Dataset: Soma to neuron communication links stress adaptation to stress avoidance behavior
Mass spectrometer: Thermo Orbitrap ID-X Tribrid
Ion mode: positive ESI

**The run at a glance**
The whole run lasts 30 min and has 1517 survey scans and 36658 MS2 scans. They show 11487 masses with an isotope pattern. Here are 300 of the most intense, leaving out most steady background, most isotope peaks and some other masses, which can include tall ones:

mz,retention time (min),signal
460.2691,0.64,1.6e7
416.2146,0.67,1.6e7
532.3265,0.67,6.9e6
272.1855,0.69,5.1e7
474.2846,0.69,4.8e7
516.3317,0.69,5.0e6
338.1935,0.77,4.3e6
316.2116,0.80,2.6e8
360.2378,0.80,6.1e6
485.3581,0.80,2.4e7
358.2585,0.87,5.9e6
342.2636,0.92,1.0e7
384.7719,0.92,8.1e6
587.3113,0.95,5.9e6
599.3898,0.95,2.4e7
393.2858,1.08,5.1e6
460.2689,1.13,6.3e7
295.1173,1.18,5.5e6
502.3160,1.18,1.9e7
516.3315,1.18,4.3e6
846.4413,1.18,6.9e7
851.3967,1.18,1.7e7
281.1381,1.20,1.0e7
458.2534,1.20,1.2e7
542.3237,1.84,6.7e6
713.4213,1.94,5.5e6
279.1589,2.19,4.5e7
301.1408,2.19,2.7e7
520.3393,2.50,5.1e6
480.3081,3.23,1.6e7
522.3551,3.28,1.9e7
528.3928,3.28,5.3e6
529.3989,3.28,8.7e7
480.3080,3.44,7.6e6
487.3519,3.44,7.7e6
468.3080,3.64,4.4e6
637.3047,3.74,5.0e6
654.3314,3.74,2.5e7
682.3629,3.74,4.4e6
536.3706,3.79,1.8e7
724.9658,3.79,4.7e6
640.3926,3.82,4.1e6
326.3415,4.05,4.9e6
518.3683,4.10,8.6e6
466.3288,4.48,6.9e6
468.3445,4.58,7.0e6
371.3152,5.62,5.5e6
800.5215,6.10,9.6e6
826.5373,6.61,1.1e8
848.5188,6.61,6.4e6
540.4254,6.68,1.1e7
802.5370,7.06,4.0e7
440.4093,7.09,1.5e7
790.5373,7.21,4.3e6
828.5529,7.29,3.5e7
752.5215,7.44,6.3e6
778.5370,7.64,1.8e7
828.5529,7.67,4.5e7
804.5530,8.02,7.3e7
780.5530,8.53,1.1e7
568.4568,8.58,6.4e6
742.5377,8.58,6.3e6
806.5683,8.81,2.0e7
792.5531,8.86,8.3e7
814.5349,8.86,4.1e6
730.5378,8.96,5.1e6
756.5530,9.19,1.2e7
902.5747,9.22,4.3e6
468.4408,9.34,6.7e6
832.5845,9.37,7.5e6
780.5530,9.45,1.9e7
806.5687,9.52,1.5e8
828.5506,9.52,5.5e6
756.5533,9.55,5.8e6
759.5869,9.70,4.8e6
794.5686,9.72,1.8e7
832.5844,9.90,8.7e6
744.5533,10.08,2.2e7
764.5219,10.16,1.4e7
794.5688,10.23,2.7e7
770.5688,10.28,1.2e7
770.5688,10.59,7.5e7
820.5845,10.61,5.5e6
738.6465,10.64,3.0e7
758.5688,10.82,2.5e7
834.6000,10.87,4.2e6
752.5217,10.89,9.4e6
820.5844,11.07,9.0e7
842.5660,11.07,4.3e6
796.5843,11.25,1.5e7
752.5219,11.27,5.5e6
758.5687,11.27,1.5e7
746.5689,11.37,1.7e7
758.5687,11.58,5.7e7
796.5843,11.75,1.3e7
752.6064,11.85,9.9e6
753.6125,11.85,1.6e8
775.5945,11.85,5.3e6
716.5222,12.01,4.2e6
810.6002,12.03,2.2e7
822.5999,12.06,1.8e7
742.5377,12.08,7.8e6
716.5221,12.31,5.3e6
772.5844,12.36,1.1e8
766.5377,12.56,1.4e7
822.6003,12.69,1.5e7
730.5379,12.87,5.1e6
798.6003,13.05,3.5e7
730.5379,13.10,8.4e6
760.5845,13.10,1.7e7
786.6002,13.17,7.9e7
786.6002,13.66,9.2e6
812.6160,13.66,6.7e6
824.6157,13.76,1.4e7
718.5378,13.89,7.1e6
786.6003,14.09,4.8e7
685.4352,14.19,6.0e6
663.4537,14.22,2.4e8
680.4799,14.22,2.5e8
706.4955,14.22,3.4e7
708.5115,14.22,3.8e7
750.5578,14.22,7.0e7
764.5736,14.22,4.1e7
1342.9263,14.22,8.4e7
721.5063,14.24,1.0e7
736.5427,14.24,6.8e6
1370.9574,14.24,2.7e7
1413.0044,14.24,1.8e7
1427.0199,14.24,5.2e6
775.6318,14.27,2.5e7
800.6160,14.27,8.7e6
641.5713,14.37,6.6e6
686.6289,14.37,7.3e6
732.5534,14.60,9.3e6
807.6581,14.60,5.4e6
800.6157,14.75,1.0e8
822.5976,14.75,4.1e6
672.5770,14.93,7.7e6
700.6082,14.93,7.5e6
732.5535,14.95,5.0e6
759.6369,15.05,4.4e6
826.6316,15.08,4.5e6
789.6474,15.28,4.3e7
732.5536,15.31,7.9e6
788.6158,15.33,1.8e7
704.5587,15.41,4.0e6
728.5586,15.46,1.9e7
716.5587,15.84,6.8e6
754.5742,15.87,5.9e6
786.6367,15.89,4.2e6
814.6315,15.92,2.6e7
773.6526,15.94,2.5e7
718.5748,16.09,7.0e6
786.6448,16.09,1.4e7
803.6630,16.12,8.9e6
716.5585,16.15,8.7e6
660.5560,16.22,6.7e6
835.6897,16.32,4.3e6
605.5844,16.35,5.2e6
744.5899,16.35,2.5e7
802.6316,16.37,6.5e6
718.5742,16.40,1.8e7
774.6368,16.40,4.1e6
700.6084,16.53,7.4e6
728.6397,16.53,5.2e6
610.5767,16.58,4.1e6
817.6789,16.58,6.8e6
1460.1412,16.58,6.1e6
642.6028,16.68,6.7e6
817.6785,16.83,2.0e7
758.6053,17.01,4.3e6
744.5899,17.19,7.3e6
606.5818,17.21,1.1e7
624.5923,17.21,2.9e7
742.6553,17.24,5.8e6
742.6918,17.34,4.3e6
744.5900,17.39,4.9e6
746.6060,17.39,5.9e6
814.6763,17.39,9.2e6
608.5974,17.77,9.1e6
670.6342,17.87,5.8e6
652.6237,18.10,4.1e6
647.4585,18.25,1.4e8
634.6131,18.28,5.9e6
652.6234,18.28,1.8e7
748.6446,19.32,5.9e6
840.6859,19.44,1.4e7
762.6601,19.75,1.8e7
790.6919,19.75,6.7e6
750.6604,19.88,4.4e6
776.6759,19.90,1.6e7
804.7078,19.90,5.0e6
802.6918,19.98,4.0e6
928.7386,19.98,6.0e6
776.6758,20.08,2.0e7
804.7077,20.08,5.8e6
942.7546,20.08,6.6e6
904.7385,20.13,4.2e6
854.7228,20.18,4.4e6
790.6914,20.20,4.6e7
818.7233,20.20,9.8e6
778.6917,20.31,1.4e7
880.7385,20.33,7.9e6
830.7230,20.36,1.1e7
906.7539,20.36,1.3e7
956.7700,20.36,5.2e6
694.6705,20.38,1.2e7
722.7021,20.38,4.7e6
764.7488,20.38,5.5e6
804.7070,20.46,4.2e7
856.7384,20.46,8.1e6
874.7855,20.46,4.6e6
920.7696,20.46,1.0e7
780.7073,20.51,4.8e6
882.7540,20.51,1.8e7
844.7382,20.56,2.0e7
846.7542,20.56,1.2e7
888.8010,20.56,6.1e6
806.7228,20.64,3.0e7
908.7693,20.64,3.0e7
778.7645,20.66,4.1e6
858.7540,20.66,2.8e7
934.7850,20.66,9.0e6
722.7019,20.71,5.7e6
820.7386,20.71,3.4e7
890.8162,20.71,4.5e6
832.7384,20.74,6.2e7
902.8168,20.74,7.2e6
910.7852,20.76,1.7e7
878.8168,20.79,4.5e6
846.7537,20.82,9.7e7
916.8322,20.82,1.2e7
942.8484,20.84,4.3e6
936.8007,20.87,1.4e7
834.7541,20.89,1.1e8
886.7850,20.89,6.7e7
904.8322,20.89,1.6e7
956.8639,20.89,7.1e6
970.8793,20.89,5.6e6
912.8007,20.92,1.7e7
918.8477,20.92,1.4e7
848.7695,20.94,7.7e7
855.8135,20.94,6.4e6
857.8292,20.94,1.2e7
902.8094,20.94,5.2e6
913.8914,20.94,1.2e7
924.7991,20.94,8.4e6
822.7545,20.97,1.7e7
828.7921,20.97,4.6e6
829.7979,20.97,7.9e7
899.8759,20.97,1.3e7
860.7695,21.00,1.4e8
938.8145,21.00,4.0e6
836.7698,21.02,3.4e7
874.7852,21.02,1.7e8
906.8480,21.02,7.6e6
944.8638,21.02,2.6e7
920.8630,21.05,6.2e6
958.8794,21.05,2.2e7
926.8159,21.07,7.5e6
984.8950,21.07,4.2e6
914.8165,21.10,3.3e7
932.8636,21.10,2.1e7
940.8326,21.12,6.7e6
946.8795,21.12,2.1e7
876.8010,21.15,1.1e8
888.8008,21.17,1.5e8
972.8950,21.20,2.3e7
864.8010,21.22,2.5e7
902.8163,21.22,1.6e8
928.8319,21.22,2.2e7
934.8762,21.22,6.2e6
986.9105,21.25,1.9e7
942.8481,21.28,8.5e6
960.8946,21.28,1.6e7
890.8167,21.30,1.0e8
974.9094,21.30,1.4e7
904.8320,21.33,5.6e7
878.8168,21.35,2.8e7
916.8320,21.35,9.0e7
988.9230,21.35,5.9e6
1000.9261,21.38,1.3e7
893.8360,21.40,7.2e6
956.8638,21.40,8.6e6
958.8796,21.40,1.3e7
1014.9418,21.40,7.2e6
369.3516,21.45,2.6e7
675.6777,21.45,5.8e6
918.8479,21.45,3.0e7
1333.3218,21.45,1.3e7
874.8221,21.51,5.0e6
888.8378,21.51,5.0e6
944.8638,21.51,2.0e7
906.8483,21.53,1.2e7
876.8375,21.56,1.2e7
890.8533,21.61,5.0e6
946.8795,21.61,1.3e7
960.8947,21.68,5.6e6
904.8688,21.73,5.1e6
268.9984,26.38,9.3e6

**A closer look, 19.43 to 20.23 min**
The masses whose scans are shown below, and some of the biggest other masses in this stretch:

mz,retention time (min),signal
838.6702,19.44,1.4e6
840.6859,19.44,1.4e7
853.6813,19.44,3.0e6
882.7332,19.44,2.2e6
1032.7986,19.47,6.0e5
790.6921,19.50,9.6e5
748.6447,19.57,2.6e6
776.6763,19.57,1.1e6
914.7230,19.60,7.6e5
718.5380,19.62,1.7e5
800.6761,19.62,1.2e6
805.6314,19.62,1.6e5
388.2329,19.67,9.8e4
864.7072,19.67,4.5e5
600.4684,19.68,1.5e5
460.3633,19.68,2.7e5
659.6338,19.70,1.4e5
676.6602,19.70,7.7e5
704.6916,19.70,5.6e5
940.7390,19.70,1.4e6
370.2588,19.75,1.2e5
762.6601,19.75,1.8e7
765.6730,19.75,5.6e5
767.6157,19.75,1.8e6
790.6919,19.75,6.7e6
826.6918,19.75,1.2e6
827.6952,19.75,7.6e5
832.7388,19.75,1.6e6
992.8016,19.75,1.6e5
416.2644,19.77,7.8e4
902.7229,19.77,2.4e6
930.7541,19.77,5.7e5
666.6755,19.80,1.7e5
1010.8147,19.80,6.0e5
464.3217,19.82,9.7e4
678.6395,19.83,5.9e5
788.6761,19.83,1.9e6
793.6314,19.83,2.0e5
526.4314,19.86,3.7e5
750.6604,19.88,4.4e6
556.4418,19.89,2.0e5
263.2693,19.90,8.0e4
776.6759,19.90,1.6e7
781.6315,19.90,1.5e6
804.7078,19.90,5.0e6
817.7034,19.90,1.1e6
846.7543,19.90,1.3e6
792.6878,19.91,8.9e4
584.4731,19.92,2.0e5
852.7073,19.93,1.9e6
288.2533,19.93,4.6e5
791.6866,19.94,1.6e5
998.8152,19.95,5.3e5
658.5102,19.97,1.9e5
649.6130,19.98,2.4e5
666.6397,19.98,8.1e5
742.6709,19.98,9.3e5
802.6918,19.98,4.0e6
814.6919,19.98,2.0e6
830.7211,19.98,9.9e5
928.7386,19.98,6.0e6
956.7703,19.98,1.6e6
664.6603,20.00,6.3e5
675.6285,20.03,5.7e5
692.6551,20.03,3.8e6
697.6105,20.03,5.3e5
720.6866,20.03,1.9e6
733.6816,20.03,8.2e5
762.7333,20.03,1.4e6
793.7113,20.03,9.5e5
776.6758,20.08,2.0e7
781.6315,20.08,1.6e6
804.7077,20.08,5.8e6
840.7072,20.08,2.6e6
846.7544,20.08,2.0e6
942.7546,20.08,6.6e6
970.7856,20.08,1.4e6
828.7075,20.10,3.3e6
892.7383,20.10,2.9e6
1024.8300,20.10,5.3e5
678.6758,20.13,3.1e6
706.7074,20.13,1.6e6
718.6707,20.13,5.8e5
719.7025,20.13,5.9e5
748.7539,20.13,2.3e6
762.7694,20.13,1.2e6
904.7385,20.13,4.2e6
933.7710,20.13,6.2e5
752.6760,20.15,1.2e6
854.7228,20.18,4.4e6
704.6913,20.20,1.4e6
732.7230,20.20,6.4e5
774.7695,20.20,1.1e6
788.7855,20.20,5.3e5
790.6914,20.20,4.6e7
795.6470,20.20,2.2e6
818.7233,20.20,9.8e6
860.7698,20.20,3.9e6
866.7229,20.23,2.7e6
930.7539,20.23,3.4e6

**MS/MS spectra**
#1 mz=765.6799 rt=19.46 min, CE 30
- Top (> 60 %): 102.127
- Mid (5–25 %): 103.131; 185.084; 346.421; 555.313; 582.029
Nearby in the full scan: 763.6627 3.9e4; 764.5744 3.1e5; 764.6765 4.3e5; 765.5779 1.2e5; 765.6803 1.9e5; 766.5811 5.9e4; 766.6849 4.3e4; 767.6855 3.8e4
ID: Ion formula probably C47H90NO6+. Likely class: Glycerolipids. The selected precursor is its M+1 isotope peak.

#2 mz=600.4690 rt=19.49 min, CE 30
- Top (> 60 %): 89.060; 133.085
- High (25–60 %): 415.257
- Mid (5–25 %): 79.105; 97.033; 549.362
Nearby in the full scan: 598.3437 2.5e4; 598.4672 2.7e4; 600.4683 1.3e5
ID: [M+NH4]+ of C30H62O10: Polidocanol, CCCCCCCCCCCCOCCOCCOCCOCCOCCOCCOCCOCCOCCO, or an isomer much like it. Likely class: Organooxygen compounds.
Structure candidates for C30H62O10 [M+NH4]+, most likely first: Polidocanol, CCCCCCCCCCCCOCCOCCOCCOCCOCCOCCOCCOCCOCCO (41%); something else (59%)
Annotated peaks: 133.085 C6H13O3+; 89.060 C4H9O2+

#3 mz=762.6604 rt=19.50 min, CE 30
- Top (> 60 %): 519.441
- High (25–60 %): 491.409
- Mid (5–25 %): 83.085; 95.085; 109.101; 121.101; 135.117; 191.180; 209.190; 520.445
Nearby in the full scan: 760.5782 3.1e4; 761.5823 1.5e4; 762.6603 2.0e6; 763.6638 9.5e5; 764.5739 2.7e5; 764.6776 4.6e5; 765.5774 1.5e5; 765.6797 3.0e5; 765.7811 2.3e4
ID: Lipid: TG 44:3 (C47H84O6, [M+NH4]+).
Annotated peaks: 519.441 C33H59O4+; 491.409 C31H55O4+; 209.190 C14H25O+; 191.180 C14H23+; 135.117 C10H15+; 121.101 C9H13+; 109.101 C8H13+; 95.085 C7H11+; 83.085 C6H11+

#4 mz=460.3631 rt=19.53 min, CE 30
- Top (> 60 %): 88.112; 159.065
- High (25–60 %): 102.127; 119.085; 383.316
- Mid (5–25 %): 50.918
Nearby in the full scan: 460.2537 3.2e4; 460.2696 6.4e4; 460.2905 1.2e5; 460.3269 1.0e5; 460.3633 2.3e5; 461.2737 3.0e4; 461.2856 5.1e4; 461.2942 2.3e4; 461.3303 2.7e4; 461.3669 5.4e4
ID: Ion formula C25H50NO6+; adduct and structure open.
Annotated peaks: 383.316 C23H43O4+ (loss of C2H7NO2); 159.065 C7H11O4+; 119.085 C9H11+

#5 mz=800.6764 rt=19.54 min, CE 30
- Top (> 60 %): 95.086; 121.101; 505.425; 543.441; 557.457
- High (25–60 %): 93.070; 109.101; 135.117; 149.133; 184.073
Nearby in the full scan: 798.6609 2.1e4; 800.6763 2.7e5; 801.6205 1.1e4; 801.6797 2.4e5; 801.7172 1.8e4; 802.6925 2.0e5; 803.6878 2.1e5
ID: Formula only (level 4): ion C50H90NO6+; adduct uncertain.
Annotated peaks: 543.441 C35H59O4+; 505.425 C32H57O4+; 149.133 C11H17+; 135.117 C10H15+; 121.101 C9H13+; 109.101 C8H13+; 95.086 C7H11+; 93.070 C7H9+

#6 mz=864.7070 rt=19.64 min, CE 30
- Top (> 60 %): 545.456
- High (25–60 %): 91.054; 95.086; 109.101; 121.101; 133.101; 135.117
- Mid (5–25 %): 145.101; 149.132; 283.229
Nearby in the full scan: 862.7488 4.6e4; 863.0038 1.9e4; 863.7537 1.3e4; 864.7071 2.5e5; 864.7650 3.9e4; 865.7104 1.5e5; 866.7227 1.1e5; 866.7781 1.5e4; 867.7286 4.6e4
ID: Ion formula C55H94NO6+; adduct and structure open. Likely class: Glycerolipids.
Annotated peaks: 545.456 C35H61O4+; 283.229 C20H29N+•; 149.132 C11H17+; 145.101 C11H13+; 135.117 C10H15+; 133.101 C10H13+; 121.101 C9H13+; 109.101 C8H13+; 95.086 C7H11+; 91.054 C7H7+

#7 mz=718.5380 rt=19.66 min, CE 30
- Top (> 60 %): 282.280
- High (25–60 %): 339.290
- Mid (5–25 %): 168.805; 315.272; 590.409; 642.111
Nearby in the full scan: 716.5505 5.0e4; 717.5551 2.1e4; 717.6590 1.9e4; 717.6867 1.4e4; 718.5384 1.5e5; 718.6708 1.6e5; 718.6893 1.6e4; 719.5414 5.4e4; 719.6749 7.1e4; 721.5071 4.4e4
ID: Ion formula C39H77NO8P+; adduct and structure open. Likely class: Glycerophospholipids.
Annotated peaks: 339.290 C21H39O3+; 282.280 C18H36NO+

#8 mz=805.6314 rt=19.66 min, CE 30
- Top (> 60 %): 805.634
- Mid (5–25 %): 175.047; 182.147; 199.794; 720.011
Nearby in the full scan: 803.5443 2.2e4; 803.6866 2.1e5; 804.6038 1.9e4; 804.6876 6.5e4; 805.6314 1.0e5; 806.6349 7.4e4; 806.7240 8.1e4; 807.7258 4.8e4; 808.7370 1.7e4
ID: Ion formula C50H86NaO6+; adduct and structure open. This ion alone may not settle the call.

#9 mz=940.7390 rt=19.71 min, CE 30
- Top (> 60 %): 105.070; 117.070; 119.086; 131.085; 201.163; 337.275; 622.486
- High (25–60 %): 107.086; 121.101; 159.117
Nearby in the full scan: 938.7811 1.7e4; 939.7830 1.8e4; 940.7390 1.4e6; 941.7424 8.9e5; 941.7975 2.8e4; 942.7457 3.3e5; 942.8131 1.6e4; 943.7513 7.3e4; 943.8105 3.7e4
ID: Ion formula C61H98NO6+; adduct and structure open. Likely class: Glycerolipids.
Annotated peaks: 337.275 C24H35N+•; 201.163 C15H21+; 159.117 C12H15+; 131.085 C10H11+; 121.101 C9H13+; 119.086 C9H11+; 117.070 C9H9+; 107.086 C8H11+; 105.070 C8H9+

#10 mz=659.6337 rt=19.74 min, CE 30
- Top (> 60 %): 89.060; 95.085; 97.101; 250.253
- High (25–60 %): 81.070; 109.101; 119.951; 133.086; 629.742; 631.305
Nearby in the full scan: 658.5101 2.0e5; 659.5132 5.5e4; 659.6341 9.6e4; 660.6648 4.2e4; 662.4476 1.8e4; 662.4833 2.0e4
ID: Ion formula C44H83O3+; adduct and structure open. This ion alone may not settle the call.
Annotated peaks: 109.101 C8H13+; 97.101 C7H13+; 95.085 C7H11+; 81.070 C6H9+

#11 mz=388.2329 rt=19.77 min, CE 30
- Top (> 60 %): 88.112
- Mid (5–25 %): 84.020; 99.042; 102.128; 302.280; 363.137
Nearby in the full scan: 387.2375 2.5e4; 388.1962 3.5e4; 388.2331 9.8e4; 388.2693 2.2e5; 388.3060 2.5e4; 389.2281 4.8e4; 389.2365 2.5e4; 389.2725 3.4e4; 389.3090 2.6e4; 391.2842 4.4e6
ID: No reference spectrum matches. No formula scored well. Fragments with one fitting formula: 102.128 C6H16N+, 88.112 C5H14N+. The spectrum may be mixed.

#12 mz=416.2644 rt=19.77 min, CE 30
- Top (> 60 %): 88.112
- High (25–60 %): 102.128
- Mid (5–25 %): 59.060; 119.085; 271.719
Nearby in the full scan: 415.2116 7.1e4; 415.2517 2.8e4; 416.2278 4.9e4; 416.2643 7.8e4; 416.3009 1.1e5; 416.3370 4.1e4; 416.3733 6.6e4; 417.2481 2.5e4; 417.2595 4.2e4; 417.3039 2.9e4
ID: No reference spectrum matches. No formula scored well. Fragments with one fitting formula: 119.085 C9H11+, 102.128 C6H16N+, 88.112 C5H14N+, 59.060 C2H7N2+. The spectrum may be mixed.

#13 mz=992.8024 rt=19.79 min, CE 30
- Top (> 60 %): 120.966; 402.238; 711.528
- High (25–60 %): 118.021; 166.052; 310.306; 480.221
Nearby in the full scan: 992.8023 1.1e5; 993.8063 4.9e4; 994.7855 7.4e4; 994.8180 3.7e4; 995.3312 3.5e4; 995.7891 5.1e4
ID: Ion formula probably C59H111NO8P+. This ion alone may not settle the call.

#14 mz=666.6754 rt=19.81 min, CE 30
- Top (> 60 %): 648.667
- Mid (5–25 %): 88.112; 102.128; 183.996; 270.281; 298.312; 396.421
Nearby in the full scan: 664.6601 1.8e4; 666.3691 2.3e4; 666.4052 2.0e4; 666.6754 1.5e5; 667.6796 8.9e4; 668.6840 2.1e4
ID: Ion formula C43H88NO3+; adduct and structure open.

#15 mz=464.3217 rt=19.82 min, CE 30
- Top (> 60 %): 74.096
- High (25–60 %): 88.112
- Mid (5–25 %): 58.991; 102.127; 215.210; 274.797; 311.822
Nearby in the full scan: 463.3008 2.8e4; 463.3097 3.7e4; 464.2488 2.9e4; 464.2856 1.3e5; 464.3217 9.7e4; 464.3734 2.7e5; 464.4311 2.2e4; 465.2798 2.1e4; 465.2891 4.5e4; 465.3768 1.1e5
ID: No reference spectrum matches. Ranked ion formulas (unconfirmed): C23H46NO8+, score 0.49. Fragments with one fitting formula: 102.127 C6H16N+, 88.112 C5H14N+, 74.096 C4H12N+. The spectrum may be mixed.

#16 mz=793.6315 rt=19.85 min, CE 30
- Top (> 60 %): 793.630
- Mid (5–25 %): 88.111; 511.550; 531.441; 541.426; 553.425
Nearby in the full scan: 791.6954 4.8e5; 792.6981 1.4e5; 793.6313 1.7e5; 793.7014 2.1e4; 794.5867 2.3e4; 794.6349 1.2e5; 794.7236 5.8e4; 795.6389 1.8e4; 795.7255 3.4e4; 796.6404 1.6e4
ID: Ion formula probably C49H86NaO6+.
Annotated peaks: 793.630 C49H86NaO6+ precursor; 553.425 C36H57O4+; 531.441 C34H59O4+

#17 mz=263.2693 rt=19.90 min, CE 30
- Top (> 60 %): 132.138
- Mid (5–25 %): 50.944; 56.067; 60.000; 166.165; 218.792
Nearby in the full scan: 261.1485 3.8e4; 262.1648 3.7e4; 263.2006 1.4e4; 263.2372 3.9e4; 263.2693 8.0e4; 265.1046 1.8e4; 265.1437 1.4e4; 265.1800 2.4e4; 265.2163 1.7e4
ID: Ion formula probably C14H35N2O2+. A better scan would help confirm this.
Annotated peaks: 132.138 C7H18NO+

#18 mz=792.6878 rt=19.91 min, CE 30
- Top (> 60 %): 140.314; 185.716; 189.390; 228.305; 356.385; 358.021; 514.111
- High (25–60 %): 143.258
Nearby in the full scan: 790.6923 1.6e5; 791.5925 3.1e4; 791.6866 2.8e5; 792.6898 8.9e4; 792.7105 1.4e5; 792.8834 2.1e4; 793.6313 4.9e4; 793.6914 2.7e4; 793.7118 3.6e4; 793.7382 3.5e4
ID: Ion formula probably C49H92NO6+. The selected precursor is its M+2 isotope peak. The spectrum may be mixed.

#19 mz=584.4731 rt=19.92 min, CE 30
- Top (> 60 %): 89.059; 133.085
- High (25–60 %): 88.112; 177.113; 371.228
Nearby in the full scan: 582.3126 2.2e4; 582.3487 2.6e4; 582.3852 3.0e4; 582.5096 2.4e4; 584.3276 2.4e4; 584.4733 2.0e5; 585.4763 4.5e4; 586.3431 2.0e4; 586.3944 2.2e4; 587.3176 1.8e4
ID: Ion formula C30H66NO9+; adduct and structure open. Likely class: Organooxygen compounds.
Annotated peaks: 371.228 C16H35O9+; 133.085 C6H13O3+; 89.059 C4H9O2+

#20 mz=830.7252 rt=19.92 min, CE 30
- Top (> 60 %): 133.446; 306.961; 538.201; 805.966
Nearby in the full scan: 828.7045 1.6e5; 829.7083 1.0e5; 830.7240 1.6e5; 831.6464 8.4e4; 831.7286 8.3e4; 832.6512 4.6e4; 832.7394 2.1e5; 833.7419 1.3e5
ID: Ion formula probably C52H96NO6+. A better scan would help confirm this. Some main peaks are unassigned, so the spectrum may be mixed.

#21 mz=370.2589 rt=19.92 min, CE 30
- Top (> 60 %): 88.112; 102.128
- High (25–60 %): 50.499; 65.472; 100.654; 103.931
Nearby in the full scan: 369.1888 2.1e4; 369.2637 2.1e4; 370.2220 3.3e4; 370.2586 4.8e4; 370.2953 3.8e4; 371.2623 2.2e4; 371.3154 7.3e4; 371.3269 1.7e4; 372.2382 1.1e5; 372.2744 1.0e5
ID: Ion formula probably C20H36NO5+. This ion alone may not settle the call. The spectrum may be mixed.
Annotated peaks: 102.128 C6H16N+; 88.112 C5H14N+

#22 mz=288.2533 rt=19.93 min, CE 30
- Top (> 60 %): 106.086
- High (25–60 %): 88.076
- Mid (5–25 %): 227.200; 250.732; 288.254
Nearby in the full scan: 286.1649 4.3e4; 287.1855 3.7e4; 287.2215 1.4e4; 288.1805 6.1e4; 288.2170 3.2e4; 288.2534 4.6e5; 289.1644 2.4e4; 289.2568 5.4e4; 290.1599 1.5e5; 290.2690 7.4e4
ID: [M+H]+ of C16H33NO3: Lauryl diethanolamide, CCCCCCCCCCCC(=O)N(CCO)CCO, or an isomer much like it. Likely class: Fatty Acyls.
Structure candidates for C16H33NO3 [M+H]+, most likely first: Lauryl diethanolamide, CCCCCCCCCCCC(=O)N(CCO)CCO (16%); something else (84%)
Annotated peaks: 288.254 C16H34NO3+ precursor; 227.200 C14H27O2+ (loss of C2H7NO); 106.086 C4H12NO2+; 88.076 C4H10NO+

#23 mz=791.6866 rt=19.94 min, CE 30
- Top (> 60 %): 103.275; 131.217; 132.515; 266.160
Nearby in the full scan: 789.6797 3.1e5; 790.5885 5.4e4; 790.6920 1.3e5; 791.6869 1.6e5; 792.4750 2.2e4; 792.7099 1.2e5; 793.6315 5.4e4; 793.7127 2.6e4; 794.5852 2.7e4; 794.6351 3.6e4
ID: Ion formula probably C48H91N2O6+. This ion alone may not settle the call. Some main peaks are unassigned, so the spectrum may be mixed.

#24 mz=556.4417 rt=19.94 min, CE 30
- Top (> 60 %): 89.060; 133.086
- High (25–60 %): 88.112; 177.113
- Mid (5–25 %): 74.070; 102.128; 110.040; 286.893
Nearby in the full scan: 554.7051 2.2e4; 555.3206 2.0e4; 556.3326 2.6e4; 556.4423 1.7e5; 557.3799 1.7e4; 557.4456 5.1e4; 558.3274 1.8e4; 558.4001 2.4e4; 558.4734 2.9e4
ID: Ion formula C28H62NO9+; adduct and structure open. Likely class: Organooxygen compounds.
Annotated peaks: 177.113 C8H17O4+; 133.086 C6H13O3+; 89.060 C4H9O2+

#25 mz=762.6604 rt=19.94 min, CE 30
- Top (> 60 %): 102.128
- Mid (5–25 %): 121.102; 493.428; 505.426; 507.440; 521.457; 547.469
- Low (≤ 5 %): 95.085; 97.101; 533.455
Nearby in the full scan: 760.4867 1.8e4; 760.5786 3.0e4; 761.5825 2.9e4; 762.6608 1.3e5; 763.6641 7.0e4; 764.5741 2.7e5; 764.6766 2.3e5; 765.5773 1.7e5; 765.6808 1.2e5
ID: Ion formula C47H88NO6+; adduct and structure open. Likely class: Glycerolipids.
Annotated peaks: 521.457 C33H61O4+; 507.440 C32H59O4+; 121.102 C9H13+; 97.101 C7H13+; 95.085 C7H11+

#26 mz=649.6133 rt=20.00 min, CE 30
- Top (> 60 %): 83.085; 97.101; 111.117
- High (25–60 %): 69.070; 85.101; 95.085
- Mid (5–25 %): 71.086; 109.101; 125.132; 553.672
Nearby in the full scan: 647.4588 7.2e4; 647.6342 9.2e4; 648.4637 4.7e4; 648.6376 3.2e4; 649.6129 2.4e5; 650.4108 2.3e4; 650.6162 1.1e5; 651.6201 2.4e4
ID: Ion formula probably C42H81O4+.
Annotated peaks: 125.132 C9H17+; 111.117 C8H15+; 109.101 C8H13+; 97.101 C7H13+; 95.085 C7H11+; 85.101 C6H13+; 83.085 C6H11+; 71.086 C5H11+; 69.070 C5H9+

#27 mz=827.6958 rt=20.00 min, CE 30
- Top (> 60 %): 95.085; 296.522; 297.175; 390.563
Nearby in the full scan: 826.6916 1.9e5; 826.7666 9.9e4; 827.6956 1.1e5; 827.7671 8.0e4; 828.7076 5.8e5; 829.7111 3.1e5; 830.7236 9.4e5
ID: Ion formula probably C52H92NO6+. The selected precursor is its M+1 isotope peak.

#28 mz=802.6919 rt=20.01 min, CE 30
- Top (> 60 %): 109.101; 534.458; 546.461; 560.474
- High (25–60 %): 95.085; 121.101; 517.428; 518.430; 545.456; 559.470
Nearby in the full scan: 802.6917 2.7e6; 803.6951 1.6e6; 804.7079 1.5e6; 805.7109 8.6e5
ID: Lipid: TG 47:4 (C50H88O6, [M+NH4]+).
Annotated peaks: 559.470 C36H63O4+; 545.456 C35H61O4+; 121.101 C9H13+; 109.101 C8H13+; 95.085 C7H11+

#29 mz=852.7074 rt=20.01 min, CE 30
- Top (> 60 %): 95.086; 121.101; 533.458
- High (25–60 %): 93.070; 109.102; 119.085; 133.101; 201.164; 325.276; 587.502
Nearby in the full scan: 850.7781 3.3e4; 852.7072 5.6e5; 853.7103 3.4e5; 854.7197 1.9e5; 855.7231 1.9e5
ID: Ion formula C54H94NO6+; adduct and structure open. Likely class: Glycerolipids.
Annotated peaks: 587.502 C38H67O4+; 533.458 C37H59NO+•; 325.276 C23H35N+•; 201.164 C15H21+; 133.101 C10H13+; 121.101 C9H13+; 119.085 C9H11+; 109.102 C8H13+; 95.086 C7H11+; 93.070 C7H9+

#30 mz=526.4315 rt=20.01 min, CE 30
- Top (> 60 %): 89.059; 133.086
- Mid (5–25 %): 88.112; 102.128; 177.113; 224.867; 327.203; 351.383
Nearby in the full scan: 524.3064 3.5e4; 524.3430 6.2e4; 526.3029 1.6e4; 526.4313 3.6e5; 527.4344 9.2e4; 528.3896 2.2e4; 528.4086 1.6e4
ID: Ion C27H60NO8+, likely [M+NH4]+ of C27H56O8; structure open. Likely class: Organooxygen compounds.
Structure candidates for C27H56O8 [M+NH4]+, most likely first: CCCCCCCCCCCCCOCCOCCOCCOCCOCCOCCOCCO (19%); CCCCCCCCCCCC(C)OCCOCCOCCOCCOCCOCCOCCO (in silico) (10%); something else (71%)

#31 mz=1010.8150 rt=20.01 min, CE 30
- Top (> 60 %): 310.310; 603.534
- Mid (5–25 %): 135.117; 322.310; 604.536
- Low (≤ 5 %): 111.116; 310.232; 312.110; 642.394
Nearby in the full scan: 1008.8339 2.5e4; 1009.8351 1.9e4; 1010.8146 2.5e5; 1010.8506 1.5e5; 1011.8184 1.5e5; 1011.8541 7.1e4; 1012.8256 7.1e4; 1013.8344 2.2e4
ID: Ion C59H113NO9P+, likely [M+H]+ of C59H112NO9P; structure open. Likely class: Glycerophospholipids.
Structure candidates for C59H112NO9P [M+H]+, most likely first: CCCCCCCCC=CCCCCCCCC(=O)OCC(COP(=O)(O)OCCNC(=O)CCCCCCCCCCCCCCCCC)OC(=O)CCCCCCCC=CCCCCCCCC (44%); something else (56%)
Annotated peaks: 603.534 C39H71O4+; 322.310 C21H40NO+; 310.310 C20H40NO+; 135.117 C10H15+; 111.116 C8H15+

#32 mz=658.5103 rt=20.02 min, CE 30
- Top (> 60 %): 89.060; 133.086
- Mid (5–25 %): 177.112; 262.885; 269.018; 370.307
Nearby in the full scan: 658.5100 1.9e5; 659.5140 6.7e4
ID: Ion C33H72NO11+, likely [M+NH4]+ of C33H68O11; structure open. Likely class: Organooxygen compounds.
Structure candidates for C33H68O11 [M+NH4]+, most likely first: C13-Alcohol-10-ethoxylate, CCCCCCCCCCCCCOCCOCCOCCOCCOCCOCCOCCOCCOCCOCCO (23%); CCCCCCCCCCCC(C)OCCOCCOCCOCCOCCOCCOCCOCCOCCOCCO (20%); CC(C)CCCCCCCCCCOCCOCCOCCOCCOCCOCCOCCOCCOCCOCCO (5%); something else (52%)
Annotated peaks: 177.112 C8H17O4+; 133.086 C6H13O3+; 89.060 C4H9O2+

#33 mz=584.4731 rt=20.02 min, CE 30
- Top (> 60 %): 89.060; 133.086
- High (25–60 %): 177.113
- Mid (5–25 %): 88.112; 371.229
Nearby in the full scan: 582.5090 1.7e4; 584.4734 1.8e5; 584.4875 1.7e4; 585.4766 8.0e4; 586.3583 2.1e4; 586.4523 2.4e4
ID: Ion formula C30H66NO9+; adduct and structure open. Likely class: Organooxygen compounds.
Annotated peaks: 177.113 C8H17O4+; 133.086 C6H13O3+; 89.060 C4H9O2+

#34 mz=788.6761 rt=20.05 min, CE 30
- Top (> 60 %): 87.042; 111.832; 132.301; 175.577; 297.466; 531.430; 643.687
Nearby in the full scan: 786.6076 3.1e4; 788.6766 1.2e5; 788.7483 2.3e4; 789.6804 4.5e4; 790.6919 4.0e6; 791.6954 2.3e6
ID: Ion formula C49H90NO6+; adduct and structure open. A better scan would help confirm this. Some main peaks are unassigned, so the spectrum may be mixed.

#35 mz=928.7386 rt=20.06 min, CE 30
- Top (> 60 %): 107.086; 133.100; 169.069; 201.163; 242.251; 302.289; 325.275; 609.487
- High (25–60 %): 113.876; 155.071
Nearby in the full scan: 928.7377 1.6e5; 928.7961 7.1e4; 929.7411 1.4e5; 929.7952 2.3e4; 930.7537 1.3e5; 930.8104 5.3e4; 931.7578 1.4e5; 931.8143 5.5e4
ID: Ion C60H98NO6+, likely [M+NH4]+ of C60H94O6; structure open.

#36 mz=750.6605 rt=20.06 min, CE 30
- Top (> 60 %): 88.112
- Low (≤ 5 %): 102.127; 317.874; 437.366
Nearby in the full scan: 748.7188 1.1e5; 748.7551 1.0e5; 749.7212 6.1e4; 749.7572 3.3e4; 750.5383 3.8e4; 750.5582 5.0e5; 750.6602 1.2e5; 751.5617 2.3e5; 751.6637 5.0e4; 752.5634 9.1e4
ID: Ion formula probably C46H88NO6+. The spectrum may be mixed.

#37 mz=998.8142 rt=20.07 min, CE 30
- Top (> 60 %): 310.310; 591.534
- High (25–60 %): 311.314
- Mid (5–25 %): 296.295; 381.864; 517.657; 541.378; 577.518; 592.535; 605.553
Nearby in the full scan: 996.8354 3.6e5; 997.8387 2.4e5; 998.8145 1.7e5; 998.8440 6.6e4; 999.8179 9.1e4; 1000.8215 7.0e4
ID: Ion C58H113NO9P+, likely [M+H]+ of C58H112NO9P; structure open. Likely class: Glycerophospholipids.
Structure candidates for C58H112NO9P [M+H]+, most likely first: CCCCCCCCC=CCCCCCCCC(=O)OC(COC(=O)CCCCCCCCCCCCCCCC)COP(=O)(O)OCCNC(=O)CCCCCCCCCCCCCCCCC (11%); CCCCCCCCC=CCCCCCCCC(=O)OCC(COP(=O)(O)OCCNC(=O)CCCCCCCCCCCCCCCCC)OC(=O)CCCCCCCCCCCCCCCC (8%); something else (81%)
Annotated peaks: 591.534 C38H71O4+; 577.518 C37H69O4+; 310.310 C20H40NO+; 296.295 C19H38NO+

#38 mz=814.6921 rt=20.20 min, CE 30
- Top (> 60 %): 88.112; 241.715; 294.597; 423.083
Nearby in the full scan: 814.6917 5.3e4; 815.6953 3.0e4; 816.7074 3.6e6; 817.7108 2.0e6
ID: Ion formula probably C51H92NO6+. A better scan would help confirm this.

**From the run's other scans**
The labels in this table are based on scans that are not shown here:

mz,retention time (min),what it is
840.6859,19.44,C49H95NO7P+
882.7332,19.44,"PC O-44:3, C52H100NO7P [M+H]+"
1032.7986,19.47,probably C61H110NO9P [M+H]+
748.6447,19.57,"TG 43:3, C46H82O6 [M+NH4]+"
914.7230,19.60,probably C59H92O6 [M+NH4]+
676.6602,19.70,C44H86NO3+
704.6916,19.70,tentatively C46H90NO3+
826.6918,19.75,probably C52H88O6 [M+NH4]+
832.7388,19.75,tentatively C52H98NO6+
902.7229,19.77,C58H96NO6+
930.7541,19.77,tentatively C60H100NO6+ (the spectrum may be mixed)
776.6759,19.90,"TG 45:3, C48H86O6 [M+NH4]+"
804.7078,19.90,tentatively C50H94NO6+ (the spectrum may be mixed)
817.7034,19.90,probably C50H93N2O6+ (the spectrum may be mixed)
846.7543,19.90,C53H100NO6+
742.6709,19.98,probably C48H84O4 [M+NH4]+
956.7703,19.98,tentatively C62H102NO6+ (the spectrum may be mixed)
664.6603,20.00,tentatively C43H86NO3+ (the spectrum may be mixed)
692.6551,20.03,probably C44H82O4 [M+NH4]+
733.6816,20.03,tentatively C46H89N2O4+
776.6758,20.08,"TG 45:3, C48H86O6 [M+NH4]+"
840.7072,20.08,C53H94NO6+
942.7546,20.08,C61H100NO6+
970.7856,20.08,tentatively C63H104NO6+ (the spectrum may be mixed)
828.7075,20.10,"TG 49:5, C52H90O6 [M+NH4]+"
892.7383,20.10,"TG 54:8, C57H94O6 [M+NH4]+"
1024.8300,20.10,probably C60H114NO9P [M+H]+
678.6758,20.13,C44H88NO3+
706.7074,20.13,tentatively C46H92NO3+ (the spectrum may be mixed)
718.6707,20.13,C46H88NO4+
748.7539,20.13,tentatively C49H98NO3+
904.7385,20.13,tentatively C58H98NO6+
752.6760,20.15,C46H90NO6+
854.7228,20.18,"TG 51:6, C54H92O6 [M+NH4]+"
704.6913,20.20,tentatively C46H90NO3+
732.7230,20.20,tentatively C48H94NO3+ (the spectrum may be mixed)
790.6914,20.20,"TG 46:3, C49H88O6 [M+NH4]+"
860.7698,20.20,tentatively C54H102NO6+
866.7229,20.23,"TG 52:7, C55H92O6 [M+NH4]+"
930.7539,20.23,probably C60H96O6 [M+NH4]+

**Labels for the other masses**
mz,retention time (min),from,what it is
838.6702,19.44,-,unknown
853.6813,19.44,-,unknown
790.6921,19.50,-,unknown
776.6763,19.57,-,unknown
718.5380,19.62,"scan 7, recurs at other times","C39H77NO8P+ (perhaps background, or a peak's tail)"
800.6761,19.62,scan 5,C50H90NO6+
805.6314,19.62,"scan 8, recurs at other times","probably C50H86NaO6+ (perhaps background, or a peak's tail)"
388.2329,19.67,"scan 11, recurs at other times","unknown (perhaps background, or a peak's tail)"
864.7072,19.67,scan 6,C55H94NO6+
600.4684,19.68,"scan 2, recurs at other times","Polidocanol or an isomer, C30H62O10 [M+NH4]+, usually a lab contaminant (perhaps background, or a peak's tail)"
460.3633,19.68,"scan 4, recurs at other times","C25H50NO6+ (perhaps background, or a peak's tail)"
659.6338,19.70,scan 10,probably C44H83O3+
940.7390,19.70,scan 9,C61H98NO6+
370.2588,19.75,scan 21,tentatively C20H36NO5+ (the spectrum may be mixed)
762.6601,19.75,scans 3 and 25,"TG 44:3, C47H84O6 [M+NH4]+"
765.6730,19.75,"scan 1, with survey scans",probably an isotope peak of 762.6601
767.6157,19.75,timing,probably [M+Na]+ of the molecule that gives 762.6601 (TG 44:3)
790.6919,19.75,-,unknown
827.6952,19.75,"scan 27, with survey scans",probably an isotope peak of 826.6918
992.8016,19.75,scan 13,tentatively C59H111NO8P+
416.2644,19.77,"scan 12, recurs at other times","unknown (perhaps background, or a peak's tail)"
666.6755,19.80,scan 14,probably C43H88NO3+
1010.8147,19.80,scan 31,probably C59H112NO9P [M+H]+
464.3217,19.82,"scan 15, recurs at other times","unknown (perhaps background, or a peak's tail)"
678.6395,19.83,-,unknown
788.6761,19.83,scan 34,probably C49H90NO6+ (the spectrum may be mixed)
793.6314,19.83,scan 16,tentatively C49H86NaO6+
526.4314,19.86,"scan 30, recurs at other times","probably C27H56O8 [M+NH4]+ (perhaps background, or a peak's tail)"
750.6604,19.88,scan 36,tentatively C46H88NO6+ (the spectrum may be mixed)
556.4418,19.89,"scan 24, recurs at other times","C28H62NO9+ (perhaps background, or a peak's tail)"
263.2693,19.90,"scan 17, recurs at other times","tentatively C14H35N2O2+ (perhaps background, or a peak's tail)"
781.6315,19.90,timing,probably [M+Na]+ of the molecule that gives 776.6759 (TG 45:3)
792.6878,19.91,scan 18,perhaps an isotope peak of C49H92NO6+
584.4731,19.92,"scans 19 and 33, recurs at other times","C30H66NO9+ (perhaps background, or a peak's tail)"
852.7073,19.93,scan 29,C54H94NO6+
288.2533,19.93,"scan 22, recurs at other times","Lauryl diethanolamide or an isomer, C16H33NO3 [M+H]+, usually a lab contaminant (perhaps background, or a peak's tail)"
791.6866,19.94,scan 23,tentatively C48H91N2O6+ (the spectrum may be mixed)
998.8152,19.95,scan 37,probably C58H112NO9P [M+H]+
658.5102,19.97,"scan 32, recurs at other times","probably C33H68O11 [M+NH4]+ (perhaps background, or a peak's tail)"
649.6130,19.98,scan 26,tentatively C42H81O4+
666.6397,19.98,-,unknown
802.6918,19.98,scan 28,"TG 47:4, C50H88O6 [M+NH4]+"
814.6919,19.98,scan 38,tentatively C51H92NO6+
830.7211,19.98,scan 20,tentatively C52H96NO6+ (the spectrum may be mixed)
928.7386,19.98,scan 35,probably C60H94O6 [M+NH4]+
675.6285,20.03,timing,probably [M+H]+ of the molecule that gives 692.6551 (C44H82O4)
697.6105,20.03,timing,probably [M+Na]+ of the molecule that gives 692.6551 (C44H82O4)
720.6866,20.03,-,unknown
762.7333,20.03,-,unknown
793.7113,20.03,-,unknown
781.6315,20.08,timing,probably [M+Na]+ of the molecule that gives 776.6758 (TG 45:3)
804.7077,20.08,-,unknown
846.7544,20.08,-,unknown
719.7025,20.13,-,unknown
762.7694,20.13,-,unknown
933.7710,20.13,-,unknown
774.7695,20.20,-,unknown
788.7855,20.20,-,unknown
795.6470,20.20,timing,probably [M+Na]+ of the molecule that gives 790.6914 (TG 46:3)
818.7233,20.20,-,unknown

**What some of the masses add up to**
- At 19.75 min, 2 masses probably come from one molecule, TG 44:3 (C47H84O6): 762.6601 [M+NH4]+ and 767.6157 [M+Na]+.
- At 19.90 min, 2 masses probably come from one molecule, TG 45:3 (C48H86O6): 776.6759 [M+NH4]+ and 781.6315 [M+Na]+.
- At 20.03 min, 3 masses probably come from one molecule, C44H82O4: 692.6551 [M+NH4]+, 675.6285 [M+H]+ and 697.6105 [M+Na]+.
- At 20.08 min, 2 masses probably come from one molecule, TG 45:3 (C48H86O6): 776.6758 [M+NH4]+ and 781.6315 [M+Na]+.
- At 20.20 min, 2 masses probably come from one molecule, TG 46:3 (C49H88O6): 790.6914 [M+NH4]+ and 795.6470 [M+Na]+.